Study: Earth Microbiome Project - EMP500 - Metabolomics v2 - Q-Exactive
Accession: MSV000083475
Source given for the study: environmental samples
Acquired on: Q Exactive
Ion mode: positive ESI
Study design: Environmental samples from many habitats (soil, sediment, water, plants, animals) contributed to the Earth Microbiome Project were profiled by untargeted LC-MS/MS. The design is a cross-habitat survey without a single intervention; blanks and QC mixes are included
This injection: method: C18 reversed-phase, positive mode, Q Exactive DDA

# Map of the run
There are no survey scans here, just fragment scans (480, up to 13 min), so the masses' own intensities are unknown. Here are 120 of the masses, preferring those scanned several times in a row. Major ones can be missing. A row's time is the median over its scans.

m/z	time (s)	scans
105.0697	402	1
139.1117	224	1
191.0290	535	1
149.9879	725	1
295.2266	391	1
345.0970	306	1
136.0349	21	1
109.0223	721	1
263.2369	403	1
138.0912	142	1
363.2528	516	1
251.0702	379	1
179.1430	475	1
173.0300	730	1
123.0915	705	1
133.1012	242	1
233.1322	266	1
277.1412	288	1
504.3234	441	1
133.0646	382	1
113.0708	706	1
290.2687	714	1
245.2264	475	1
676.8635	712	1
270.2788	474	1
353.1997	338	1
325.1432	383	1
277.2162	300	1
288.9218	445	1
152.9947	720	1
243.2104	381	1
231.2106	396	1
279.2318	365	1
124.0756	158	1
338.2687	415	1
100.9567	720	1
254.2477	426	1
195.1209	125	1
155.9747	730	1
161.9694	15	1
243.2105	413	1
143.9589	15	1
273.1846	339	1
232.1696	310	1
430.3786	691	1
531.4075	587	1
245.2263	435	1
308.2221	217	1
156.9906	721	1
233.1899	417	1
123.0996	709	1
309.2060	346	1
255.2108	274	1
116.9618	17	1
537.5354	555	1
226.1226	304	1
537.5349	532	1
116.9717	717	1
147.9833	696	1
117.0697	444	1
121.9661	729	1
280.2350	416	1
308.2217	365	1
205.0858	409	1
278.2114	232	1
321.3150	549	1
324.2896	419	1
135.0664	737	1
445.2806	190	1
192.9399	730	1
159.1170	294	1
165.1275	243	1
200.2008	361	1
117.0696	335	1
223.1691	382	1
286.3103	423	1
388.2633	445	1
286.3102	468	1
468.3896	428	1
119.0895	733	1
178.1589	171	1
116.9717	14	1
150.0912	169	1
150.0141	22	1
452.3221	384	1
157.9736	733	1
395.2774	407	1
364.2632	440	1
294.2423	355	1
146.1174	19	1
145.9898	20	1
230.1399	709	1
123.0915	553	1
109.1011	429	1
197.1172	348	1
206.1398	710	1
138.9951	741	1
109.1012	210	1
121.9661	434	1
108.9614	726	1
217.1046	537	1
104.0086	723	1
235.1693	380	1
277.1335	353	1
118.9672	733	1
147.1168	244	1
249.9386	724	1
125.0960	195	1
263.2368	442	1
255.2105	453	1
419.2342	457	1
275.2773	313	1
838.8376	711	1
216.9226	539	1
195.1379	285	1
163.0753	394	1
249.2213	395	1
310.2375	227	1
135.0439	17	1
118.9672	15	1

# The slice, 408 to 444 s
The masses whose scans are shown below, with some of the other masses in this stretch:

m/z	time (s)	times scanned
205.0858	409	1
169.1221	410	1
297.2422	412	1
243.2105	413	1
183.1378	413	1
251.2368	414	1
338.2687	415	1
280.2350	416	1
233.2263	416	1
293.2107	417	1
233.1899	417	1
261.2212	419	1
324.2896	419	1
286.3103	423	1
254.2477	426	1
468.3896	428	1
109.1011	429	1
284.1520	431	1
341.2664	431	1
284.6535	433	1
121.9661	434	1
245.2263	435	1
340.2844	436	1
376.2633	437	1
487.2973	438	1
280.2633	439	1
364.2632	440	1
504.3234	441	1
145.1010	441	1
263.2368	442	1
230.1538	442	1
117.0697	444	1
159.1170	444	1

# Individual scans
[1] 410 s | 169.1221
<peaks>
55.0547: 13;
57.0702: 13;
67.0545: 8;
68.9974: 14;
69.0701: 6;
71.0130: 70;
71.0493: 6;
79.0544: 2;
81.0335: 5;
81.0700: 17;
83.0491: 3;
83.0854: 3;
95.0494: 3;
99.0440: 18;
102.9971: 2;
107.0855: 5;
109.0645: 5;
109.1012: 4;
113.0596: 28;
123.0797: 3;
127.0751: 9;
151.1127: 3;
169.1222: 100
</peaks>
The ion is C10H17O2+.

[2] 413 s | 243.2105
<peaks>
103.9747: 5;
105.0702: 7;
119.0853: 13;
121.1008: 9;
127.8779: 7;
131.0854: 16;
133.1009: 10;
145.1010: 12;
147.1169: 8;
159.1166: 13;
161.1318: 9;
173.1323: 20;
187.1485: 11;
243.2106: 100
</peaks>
The ion is C18H27+.

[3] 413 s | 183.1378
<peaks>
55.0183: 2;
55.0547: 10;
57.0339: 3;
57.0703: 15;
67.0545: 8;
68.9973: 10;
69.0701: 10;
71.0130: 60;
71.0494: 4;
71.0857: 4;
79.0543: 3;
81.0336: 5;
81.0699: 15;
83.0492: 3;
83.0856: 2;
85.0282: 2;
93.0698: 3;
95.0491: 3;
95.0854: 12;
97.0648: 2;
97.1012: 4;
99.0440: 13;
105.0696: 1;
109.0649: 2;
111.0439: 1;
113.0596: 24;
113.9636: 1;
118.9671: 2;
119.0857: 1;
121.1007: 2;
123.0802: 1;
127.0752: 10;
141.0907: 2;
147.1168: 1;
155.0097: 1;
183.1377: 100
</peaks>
The ion is C11H19O2+.

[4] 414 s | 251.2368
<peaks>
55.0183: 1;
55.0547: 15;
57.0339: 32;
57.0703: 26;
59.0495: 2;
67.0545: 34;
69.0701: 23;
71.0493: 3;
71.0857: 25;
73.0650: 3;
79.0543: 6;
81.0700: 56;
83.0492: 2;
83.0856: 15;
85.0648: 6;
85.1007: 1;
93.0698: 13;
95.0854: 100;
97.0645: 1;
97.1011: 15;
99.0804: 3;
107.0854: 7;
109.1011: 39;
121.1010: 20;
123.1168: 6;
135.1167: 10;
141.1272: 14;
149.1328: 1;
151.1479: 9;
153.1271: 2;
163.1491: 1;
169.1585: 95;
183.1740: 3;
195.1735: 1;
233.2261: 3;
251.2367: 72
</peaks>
The ion is C17H31O+. Class: Organooxygen compounds.

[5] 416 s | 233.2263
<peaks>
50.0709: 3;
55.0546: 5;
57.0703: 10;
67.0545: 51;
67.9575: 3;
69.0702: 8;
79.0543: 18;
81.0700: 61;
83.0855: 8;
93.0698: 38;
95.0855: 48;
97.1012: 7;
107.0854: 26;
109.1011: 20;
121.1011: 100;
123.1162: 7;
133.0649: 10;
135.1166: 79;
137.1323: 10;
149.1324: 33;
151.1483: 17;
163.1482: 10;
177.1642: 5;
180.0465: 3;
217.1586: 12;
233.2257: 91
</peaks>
The ion is C17H29+.

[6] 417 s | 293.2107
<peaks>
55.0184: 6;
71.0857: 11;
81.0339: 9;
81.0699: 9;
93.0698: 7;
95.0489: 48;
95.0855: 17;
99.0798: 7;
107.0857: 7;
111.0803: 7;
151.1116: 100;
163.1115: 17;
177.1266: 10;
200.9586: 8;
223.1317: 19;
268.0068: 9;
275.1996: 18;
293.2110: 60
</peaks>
The ion is C18H29O3+.

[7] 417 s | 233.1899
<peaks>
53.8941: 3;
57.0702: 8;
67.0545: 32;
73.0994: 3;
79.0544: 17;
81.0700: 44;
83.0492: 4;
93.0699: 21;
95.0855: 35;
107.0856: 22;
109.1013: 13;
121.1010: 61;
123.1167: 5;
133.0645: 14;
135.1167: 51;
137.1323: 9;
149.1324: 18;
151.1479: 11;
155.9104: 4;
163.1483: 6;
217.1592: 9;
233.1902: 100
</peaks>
The ion is C16H25O+.
Chance of each structure for C16H24O [M+H]+:
- 1-(2,6,6-Trimethyl-2-cyclohexen-1-yl)-1,6-heptadien-3-one, C=CCCC(=O)C=CC1C(C)=CCCC1(C)C: 0.07
- 2,6-ditert-butyl-4-ethenylphenol, C=Cc1cc(C(C)(C)C)c(O)c(C(C)(C)C)c1: 0.05
- not listed: 0.88

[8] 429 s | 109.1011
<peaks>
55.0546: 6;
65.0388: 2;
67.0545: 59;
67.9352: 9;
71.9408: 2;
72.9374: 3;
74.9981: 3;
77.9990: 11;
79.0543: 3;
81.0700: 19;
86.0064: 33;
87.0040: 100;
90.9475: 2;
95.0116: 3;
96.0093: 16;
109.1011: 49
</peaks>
The ion is C8H13+. May be an in-source fragment. Much of the strong signal is not assigned to this ion.

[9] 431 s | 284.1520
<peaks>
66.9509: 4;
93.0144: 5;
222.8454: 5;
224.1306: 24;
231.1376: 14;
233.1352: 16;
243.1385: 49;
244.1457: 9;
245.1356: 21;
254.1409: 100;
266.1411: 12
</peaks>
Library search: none. Ranked ion formulas (unconfirmed): C14H23ClN3O+, score 0.61; C13H23N3O2P+, score 0.21. The first would be C14H22ClN3O as [M+H]+. Neutral losses: H2O to 266.1411, CH2O to 254.1409.

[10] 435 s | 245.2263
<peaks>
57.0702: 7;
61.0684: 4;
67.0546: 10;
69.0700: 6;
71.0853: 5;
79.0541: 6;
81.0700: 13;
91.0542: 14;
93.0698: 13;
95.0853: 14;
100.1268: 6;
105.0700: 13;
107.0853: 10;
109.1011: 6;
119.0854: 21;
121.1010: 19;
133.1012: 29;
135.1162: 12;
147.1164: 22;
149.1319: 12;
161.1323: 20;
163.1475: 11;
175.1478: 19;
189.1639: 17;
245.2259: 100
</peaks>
The ion is C18H29+.

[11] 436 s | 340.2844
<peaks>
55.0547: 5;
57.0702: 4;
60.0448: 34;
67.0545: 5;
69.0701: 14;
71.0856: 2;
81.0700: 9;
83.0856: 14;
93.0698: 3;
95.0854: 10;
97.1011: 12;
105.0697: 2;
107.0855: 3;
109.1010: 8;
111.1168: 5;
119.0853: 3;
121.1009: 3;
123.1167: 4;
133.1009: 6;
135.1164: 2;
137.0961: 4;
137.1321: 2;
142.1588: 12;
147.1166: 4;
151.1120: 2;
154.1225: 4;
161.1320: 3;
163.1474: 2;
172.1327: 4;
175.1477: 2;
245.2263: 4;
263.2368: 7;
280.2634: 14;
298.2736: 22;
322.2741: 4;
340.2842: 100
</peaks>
Ion C20H38NO3+, likely [M+H]+ of C20H37NO3; structure open.

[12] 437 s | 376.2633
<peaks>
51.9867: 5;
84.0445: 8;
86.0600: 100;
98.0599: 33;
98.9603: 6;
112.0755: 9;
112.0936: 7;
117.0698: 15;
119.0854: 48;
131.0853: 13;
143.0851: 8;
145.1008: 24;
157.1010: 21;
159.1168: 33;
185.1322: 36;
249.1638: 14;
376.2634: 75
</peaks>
Ion formula probably C26H34NO+.

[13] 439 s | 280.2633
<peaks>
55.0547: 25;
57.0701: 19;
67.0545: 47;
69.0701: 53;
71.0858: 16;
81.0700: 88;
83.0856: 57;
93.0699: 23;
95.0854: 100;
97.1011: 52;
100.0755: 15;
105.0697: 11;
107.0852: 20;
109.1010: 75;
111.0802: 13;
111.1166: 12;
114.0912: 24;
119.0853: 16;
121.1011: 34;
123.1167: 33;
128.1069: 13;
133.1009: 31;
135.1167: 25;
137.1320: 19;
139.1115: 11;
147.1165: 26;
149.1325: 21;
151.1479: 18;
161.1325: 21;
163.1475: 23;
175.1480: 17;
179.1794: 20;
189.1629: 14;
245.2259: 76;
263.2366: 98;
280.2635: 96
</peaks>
The ion is C18H34NO+. Class: Fatty Acyls.

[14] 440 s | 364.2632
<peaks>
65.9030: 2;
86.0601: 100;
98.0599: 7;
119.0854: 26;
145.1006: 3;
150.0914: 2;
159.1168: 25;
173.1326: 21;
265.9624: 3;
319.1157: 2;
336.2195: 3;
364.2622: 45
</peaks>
The ion is C25H34NO+.

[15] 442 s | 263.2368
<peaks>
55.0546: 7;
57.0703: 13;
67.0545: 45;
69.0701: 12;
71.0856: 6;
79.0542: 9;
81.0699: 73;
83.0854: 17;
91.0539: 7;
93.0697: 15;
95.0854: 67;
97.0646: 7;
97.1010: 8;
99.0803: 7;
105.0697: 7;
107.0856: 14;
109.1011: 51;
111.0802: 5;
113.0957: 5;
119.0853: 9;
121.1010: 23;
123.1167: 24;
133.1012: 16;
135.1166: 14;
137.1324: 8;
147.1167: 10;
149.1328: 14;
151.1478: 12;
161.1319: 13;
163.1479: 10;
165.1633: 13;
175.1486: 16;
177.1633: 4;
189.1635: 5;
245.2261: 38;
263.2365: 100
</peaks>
The ion is C18H31O+. Class: Fatty Acyls.

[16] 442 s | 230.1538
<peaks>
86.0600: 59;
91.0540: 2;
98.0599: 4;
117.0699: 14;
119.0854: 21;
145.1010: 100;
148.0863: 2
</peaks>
The ion is C15H20NO+.

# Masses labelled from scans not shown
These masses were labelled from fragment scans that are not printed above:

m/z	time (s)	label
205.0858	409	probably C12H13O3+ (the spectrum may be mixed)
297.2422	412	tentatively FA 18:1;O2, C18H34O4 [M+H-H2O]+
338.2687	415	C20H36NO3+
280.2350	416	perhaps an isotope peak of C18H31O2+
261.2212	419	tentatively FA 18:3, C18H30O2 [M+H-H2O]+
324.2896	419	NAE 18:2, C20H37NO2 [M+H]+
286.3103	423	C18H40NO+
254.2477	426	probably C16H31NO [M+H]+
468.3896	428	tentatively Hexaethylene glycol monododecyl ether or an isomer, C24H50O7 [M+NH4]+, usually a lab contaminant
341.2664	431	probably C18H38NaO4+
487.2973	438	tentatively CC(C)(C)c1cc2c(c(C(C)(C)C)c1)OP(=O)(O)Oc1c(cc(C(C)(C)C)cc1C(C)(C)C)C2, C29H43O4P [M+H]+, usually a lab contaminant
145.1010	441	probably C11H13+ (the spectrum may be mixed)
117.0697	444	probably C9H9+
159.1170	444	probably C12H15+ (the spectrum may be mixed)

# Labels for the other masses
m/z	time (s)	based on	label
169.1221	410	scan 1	C10H17O2+
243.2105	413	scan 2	C18H27+
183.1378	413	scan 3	C11H19O2+
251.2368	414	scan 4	C17H31O+
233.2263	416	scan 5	C17H29+
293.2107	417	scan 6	C18H29O3+
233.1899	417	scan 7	C16H25O+
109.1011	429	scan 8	probably C8H13+ (the spectrum may be mixed)
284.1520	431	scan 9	unlabelled
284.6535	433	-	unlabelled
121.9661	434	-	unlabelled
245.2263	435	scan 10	C18H29+
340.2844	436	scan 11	probably C20H37NO3 [M+H]+
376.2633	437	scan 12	tentatively C26H34NO+
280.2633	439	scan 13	C18H34NO+
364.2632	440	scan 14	C25H34NO+
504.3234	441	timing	probably [M+NH4]+ of the molecule that gives 487.2973 (C29H43O4P), usually a lab contaminant
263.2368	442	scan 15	C18H31O+
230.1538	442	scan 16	C15H20NO+

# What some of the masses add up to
- At 438 s, 2 masses probably come from one molecule, tentatively CC(C)(C)c1cc2c(c(C(C)(C)C)c1)OP(=O)(O)Oc1c(cc(C(C)(C)C)cc1C(C)(C)C)C2 (C29H43O4P), usually a lab contaminant: 487.2973 [M+H]+ and 504.3234 [M+NH4]+.